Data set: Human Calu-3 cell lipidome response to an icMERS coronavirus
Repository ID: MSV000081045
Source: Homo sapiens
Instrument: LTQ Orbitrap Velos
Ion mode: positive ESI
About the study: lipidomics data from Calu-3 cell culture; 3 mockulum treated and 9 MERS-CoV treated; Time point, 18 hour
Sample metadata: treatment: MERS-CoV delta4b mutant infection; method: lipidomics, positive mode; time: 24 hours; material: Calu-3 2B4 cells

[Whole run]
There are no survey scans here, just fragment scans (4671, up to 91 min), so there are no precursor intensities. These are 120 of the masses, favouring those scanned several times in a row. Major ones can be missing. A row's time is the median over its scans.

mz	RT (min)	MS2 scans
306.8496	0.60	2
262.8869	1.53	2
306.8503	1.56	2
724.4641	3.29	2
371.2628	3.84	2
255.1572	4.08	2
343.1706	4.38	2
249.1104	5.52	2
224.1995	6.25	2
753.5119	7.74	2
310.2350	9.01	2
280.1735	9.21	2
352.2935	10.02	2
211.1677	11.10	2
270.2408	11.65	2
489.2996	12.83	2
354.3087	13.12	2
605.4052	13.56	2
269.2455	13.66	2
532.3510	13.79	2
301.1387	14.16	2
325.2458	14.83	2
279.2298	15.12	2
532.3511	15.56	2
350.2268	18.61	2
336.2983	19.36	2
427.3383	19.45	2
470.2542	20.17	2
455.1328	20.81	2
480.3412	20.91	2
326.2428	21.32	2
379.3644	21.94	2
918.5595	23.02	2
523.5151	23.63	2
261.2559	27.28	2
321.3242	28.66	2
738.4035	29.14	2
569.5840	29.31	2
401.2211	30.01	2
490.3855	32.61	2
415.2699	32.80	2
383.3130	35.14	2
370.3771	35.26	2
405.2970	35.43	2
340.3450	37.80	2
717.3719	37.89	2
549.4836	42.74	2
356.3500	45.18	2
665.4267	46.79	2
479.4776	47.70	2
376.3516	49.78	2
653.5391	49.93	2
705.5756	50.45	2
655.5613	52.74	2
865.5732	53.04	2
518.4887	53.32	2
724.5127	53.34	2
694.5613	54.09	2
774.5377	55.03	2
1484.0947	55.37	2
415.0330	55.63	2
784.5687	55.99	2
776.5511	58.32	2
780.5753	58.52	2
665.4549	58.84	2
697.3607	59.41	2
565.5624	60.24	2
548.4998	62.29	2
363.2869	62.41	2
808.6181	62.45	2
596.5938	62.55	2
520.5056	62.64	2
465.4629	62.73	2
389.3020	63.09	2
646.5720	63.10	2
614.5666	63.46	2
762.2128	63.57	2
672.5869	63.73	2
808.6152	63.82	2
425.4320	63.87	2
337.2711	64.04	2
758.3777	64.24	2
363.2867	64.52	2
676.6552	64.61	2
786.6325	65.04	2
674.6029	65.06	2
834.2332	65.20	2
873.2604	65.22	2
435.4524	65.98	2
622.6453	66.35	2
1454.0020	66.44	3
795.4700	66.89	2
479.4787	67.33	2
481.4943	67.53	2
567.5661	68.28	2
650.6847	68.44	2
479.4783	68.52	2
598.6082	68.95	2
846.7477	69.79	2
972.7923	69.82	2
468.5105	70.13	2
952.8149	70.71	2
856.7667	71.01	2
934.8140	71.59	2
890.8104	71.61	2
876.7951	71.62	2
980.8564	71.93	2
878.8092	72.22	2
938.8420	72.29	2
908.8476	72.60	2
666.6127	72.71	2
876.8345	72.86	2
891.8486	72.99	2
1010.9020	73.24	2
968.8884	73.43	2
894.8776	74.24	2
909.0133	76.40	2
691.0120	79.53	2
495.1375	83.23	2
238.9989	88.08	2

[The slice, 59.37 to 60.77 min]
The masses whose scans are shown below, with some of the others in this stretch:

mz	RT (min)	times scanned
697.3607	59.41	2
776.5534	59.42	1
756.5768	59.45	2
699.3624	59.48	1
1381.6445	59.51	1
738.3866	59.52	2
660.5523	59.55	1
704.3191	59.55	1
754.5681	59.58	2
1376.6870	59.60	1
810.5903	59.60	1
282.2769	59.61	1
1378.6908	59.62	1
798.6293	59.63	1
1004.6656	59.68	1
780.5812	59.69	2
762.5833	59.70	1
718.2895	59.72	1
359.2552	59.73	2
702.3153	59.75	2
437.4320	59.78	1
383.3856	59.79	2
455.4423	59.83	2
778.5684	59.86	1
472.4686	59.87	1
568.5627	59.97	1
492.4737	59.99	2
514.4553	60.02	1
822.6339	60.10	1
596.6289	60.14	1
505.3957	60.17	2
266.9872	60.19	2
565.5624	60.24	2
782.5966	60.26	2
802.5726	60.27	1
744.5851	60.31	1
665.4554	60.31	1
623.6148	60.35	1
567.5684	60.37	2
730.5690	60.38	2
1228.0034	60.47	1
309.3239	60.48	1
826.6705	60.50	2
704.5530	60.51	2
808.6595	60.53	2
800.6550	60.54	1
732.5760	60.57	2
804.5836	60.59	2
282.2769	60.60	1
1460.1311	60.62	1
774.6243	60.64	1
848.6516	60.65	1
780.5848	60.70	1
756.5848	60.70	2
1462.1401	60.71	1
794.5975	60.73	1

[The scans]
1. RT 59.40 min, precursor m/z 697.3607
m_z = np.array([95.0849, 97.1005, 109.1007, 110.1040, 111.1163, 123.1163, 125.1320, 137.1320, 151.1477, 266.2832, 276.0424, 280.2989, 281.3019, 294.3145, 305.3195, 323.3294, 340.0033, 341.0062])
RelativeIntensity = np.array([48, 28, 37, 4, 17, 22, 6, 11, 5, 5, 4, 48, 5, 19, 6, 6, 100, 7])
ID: Small ions: 151.1477 C11H19+, 137.1320 C10H17+, 125.1320 C9H17+, 123.1163 C9H15+, 111.1163 C8H15+, 109.1007 C8H13+, 97.1005 C7H13+, 95.0849 C7H11+. Formula: undetermined. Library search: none.

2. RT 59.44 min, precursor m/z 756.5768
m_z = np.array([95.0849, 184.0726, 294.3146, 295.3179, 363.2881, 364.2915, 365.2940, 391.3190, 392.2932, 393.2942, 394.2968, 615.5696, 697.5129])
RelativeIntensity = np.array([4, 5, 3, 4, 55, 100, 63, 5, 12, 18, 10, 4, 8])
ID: Ion formula probably C43H81NO7P+. What was isolated is the M+2 isotope of that ion.

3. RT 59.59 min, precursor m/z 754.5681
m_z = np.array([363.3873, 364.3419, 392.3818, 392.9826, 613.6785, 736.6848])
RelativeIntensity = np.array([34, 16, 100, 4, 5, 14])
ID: The ion is C43H81NO7P+. A better scan would help confirm this. Much of the strong signal is not assigned to this ion.

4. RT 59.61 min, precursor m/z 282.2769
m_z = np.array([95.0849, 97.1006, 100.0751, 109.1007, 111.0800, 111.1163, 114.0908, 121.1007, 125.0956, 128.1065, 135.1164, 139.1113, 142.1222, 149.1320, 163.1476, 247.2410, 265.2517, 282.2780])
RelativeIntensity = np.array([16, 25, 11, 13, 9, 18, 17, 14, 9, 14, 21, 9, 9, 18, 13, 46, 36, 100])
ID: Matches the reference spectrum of FA 18:1 amide: C18H35NO, ion [M+H]+. Compound class: fatty acid amide.
Peak formulas, by exact mass:
282.2780 = C18H36NO+ precursor
265.2517 = C18H33O+ loss of NH3
247.2410 = C18H31+ loss of H2O + NH3
149.1320 = C11H17+
142.1222 = C8H16NO+
139.1113 = C9H15O+
135.1164 = C10H15+
128.1065 = C7H14NO+
125.0956 = C8H13O+
121.1007 = C9H13+
114.0908 = C6H12NO+
111.1163 = C8H15+
111.0800 = C7H11O+
109.1007 = C8H13+
100.0751 = C5H10NO+
97.1006 = C7H13+
95.0849 = C7H11+

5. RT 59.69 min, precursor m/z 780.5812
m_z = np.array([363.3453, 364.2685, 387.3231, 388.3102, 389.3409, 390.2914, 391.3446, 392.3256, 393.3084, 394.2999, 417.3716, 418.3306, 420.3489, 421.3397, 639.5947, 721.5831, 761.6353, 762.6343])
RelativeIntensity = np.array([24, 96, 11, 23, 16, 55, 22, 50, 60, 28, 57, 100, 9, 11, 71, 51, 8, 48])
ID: Ion formula probably C45H83NO7P+. A better scan would help confirm this.
Peak formulas, by exact mass:
418.3306 = C26H44NO3+
417.3716 = C28H49O2+
392.3256 = C25H44O3+•
391.3446 = C25H45NO2+•
389.3409 = C26H45O2+
387.3231 = C26H43O2+

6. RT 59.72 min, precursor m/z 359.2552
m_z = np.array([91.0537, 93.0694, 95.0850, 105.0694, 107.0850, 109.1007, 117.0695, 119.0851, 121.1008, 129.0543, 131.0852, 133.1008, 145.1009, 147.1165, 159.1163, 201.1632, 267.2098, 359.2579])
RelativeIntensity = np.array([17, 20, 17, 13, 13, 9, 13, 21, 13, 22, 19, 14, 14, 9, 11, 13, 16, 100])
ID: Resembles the [M+H-H2O]+ spectrum of FA 20:4;O (m/z 303.2319); the precursor differs by +C3H4O. Ion formula C23H35O3+. Treat the relationship as a lead only.
Peak formulas, by exact mass:
359.2579 = C23H35O3+ precursor
267.2098 = C20H27+ loss of C3H8O3
201.1632 = C15H21+
159.1163 = C12H15+
147.1165 = C11H15+
145.1009 = C11H13+
133.1008 = C10H13+
131.0852 = C10H11+
121.1008 = C9H13+
119.0851 = C9H11+
117.0695 = C9H9+
109.1007 = C8H13+
107.0850 = C8H11+
105.0694 = C8H9+
95.0850 = C7H11+
93.0694 = C7H9+
91.0537 = C7H7+

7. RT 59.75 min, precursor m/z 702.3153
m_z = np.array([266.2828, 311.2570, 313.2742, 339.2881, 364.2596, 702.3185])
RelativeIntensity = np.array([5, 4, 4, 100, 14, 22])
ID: Ranked ion formulas (unconfirmed): C31H54NNaO13P+ 0.33. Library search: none.

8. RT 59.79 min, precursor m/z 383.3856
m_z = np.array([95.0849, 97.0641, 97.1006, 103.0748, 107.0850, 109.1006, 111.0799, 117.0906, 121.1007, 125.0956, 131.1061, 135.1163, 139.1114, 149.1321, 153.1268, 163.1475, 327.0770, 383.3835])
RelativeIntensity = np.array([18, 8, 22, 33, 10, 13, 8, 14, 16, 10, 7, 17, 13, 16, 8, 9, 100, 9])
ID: Ion C25H51O2+, likely [M+H]+ of C25H50O2; structure open. Class: Fatty Acyls.
Candidates for C25H50O2 [M+H]+, with the chance of each:
0.38 Methyl tetracosanoate, CCCCCCCCCCCCCCCCCCCCCCCC(=O)OC
0.62 none of these
Peak formulas, by exact mass:
383.3835 = C25H51O2+ precursor
163.1475 = C12H19+
153.1268 = C10H17O+
149.1321 = C11H17+
139.1114 = C9H15O+
135.1163 = C10H15+
131.1061 = C7H15O2+
125.0956 = C8H13O+
121.1007 = C9H13+
117.0906 = C6H13O2+
111.0799 = C7H11O+
109.1006 = C8H13+
107.0850 = C8H11+
103.0748 = C5H11O2+
97.1006 = C7H13+
97.0641 = C6H9O+
95.0849 = C7H11+

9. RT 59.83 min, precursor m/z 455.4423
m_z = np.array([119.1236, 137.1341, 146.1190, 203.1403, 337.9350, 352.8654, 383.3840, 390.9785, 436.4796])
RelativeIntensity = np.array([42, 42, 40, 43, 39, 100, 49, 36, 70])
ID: Ion formula probably C29H59O3+. A better scan would help confirm this.

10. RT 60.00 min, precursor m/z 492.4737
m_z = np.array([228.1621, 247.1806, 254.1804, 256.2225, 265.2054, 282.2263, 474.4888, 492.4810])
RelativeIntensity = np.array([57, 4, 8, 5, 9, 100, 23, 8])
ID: The ion is C32H62NO2+. A better scan would help confirm this. Much of the strong signal is not assigned to this ion.

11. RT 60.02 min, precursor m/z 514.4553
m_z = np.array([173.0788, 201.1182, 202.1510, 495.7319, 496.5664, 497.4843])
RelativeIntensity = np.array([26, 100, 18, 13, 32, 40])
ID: The ion is C32H61NNaO2+. Another ion of the same compound would help confirm this.

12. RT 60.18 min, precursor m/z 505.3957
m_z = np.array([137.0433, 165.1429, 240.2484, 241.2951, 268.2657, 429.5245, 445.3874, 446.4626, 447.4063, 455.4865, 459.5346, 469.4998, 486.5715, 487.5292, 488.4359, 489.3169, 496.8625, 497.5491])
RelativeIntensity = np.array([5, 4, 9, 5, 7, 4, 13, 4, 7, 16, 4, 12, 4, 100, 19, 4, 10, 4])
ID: Ion formula probably C30H53N2O4+. A better scan would help confirm this.

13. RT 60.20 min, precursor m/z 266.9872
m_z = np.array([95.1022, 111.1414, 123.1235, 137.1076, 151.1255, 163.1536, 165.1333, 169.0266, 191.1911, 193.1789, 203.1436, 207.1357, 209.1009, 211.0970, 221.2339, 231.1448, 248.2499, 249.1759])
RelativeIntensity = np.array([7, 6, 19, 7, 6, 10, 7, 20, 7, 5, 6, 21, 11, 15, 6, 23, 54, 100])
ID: Likely inorganic or metal-containing ion. A better scan would help confirm this.

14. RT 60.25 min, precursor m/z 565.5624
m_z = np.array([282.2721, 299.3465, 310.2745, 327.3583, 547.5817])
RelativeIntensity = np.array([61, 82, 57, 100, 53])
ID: The ion is C36H73N2O2+. A better scan would help confirm this. Much of the strong signal is not assigned to this ion.

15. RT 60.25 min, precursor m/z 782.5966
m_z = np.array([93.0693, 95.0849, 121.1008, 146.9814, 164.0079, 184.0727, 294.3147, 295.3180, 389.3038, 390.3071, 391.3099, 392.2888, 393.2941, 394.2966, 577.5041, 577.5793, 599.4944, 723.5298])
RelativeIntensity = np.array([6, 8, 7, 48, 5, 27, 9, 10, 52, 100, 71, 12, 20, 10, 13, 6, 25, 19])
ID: Ion formula probably C45H85NO7P+. A better scan would help confirm this.

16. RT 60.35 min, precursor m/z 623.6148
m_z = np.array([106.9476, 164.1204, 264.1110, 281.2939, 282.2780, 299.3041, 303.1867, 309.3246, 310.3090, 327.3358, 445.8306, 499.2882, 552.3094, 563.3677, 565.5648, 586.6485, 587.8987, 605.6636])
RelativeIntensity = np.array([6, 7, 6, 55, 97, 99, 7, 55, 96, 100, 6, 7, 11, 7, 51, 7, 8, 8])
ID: Ion formula probably C38H79N4O2+. A better scan would help confirm this.
Candidates for C38H78N4O2 [M+H]+, with the chance of each:
0.27 CCCCCCCCCCCCCCCC(=O)NCCNCCNCCNC(=O)CCCCCCCCCCCCCCC
0.73 none of these
Peak formulas, by exact mass:
565.5648 = C36H73N2O2+ loss of C2H6N2
327.3358 = C20H43N2O+
310.3090 = C20H40NO+
309.3246 = C20H41N2+
299.3041 = C18H39N2O+
282.2780 = C18H36NO+
281.2939 = C18H37N2+

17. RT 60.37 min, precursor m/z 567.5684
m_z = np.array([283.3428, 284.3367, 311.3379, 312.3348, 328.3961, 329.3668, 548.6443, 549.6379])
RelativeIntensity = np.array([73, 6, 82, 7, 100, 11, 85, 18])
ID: Ion formula probably C36H73N2O2+. What was isolated is the M+2 isotope of that ion.

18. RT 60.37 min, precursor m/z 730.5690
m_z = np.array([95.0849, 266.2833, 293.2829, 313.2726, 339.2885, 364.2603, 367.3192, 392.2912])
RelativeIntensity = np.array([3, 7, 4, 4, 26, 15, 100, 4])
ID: The ion is C41H81NO7P+. Class: Glycerophospholipids.
Peak formulas, by exact mass:
367.3192 = C23H43O3+
364.2603 = C18H39NO4P+
339.2885 = C21H39O3+
313.2726 = C19H37O3+
266.2833 = C18H36N+

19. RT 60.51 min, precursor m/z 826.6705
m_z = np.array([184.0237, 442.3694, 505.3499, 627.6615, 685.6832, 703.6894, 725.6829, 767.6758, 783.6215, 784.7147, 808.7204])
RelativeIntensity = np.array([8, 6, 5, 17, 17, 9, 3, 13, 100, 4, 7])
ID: A weak lead: HexCer 42:1;O4, C48H93NO10, [M+H-H2O]+. A better scan would help confirm this.
Peak formulas, by exact mass:
783.6215 = C45H85NO9+•
767.6758 = C47H91O7+ loss of CHNO2
685.6832 = C47H89O2+
184.0237 = C7H6NO5+

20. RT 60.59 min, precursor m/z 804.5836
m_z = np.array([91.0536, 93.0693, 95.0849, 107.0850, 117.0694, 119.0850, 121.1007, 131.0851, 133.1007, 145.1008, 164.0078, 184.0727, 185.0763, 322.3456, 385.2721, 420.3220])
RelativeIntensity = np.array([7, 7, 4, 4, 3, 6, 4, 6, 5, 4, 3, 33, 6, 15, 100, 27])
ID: The ion is C47H83NO7P+. Class: Glycerophospholipids.
Peak formulas, by exact mass:
420.3220 = C22H47NO4P+
385.2721 = C25H37O3+
322.3456 = C22H44N+
184.0727 = C5H15NO4P+
145.1008 = C11H13+
133.1007 = C10H13+
131.0851 = C10H11+
119.0850 = C9H11+
107.0850 = C8H11+
95.0849 = C7H11+
93.0693 = C7H9+
91.0536 = C7H7+

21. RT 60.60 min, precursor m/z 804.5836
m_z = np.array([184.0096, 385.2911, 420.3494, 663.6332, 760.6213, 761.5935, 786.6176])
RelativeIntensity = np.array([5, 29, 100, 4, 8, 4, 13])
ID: The ion is C47H83NO7P+. A better scan would help confirm this.

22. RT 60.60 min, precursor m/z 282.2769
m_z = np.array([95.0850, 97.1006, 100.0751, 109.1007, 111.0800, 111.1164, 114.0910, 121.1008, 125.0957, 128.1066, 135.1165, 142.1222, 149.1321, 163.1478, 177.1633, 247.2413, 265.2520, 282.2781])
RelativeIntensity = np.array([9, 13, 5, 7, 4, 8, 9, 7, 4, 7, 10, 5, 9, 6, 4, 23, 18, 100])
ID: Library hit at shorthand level: FA 18:1 amide | C18H35NO | [M+H]+.
Peak formulas, by exact mass:
282.2781 = C18H36NO+ precursor
265.2520 = C18H33O+ loss of NH3
247.2413 = C18H31+ loss of H2O + NH3
149.1321 = C11H17+
142.1222 = C8H16NO+
135.1165 = C10H15+
128.1066 = C7H14NO+
125.0957 = C8H13O+
121.1008 = C9H13+
114.0910 = C6H12NO+
111.1164 = C8H15+
111.0800 = C7H11O+
109.1007 = C8H13+
100.0751 = C5H10NO+
97.1006 = C7H13+
95.0850 = C7H11+

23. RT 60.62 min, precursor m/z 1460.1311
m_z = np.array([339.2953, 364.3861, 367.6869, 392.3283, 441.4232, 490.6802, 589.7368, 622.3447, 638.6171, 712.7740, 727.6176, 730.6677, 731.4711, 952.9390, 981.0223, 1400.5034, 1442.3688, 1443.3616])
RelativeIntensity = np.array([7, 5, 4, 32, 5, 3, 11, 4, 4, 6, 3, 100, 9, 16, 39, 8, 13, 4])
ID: Ion formula probably C82H161N2O14P2+. Another ion of the same compound would help confirm this. Much of the strong signal is not assigned to this ion.

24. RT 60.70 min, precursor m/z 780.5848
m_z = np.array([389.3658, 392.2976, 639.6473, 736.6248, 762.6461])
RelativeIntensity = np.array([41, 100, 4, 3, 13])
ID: Ion formula probably C45H83NO7P+.

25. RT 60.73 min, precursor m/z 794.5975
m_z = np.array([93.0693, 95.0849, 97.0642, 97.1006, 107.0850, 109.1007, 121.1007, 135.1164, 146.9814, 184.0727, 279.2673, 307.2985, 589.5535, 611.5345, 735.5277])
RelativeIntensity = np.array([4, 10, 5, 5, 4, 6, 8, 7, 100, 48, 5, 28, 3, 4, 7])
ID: A weak lead: PC O-36:2, C44H86NO7P, [M+Na]+.
Peak formulas, by exact mass:
735.5277 = C41H77NaO7P+ loss of C3H9N
307.2985 = C21H39O+
279.2673 = C19H35O+
146.9814 = C2H5NaO4P+
135.1164 = C10H15+
121.1007 = C9H13+
109.1007 = C8H13+
107.0850 = C8H11+
97.1006 = C7H13+
97.0642 = C6H9O+
95.0849 = C7H11+
93.0693 = C7H9+

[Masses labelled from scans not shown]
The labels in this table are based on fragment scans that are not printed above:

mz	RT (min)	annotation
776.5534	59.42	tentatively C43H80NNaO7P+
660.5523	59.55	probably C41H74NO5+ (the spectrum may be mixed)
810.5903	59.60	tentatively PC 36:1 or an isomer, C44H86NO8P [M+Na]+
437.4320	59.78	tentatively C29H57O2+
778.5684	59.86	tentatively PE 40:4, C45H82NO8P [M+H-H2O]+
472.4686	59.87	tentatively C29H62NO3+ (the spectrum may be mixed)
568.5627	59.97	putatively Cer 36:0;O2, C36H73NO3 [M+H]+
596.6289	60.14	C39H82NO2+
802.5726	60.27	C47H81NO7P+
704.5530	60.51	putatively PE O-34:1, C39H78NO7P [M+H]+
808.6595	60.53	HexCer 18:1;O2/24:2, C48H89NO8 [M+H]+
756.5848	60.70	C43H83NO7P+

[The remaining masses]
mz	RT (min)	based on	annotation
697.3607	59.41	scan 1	unassigned
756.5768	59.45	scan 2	perhaps an isotope peak of C43H81NO7P+
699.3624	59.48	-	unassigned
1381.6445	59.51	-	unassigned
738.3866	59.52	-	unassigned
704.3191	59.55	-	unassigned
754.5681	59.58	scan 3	probably C43H81NO7P+ (the spectrum may be mixed)
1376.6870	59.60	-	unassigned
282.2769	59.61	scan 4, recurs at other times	putatively FA 18:1 amide, C18H35NO [M+H]+, usually a lab contaminant (perhaps background, or a peak's tail)
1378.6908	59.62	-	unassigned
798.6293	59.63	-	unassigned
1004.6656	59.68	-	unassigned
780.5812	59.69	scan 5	tentatively C45H83NO7P+
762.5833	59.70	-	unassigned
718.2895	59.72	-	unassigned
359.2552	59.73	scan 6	C23H35O3+
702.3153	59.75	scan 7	unassigned
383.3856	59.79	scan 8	probably C25H50O2 [M+H]+
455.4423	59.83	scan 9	tentatively C29H59O3+
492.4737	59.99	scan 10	probably C32H62NO2+ (the spectrum may be mixed)
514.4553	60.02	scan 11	probably C32H61NNaO2+
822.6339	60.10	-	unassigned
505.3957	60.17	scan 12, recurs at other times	tentatively C30H53N2O4+ (perhaps background, or a peak's tail)
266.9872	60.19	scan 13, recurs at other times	probably an inorganic or metal-containing ion (perhaps background, or a peak's tail)
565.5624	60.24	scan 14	probably C36H73N2O2+ (the spectrum may be mixed)
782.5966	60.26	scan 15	tentatively C45H85NO7P+
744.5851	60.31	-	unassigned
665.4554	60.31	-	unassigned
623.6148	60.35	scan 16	tentatively C38H79N4O2+
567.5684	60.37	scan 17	perhaps an isotope peak of C36H73N2O2+
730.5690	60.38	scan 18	C41H81NO7P+
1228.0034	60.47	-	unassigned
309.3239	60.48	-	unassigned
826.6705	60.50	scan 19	tentatively HexCer 42:1;O4, C48H93NO10 [M+H-H2O]+
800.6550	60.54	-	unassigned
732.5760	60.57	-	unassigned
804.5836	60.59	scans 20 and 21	C47H83NO7P+
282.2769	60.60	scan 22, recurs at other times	putatively FA 18:1 amide, C18H35NO [M+H]+, usually a lab contaminant (perhaps background, or a peak's tail)
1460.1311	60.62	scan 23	tentatively C82H161N2O14P2+ (the spectrum may be mixed)
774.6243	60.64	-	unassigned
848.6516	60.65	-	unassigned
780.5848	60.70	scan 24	tentatively C45H83NO7P+
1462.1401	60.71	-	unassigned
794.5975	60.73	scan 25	tentatively PC O-36:2, C44H86NO7P [M+Na]+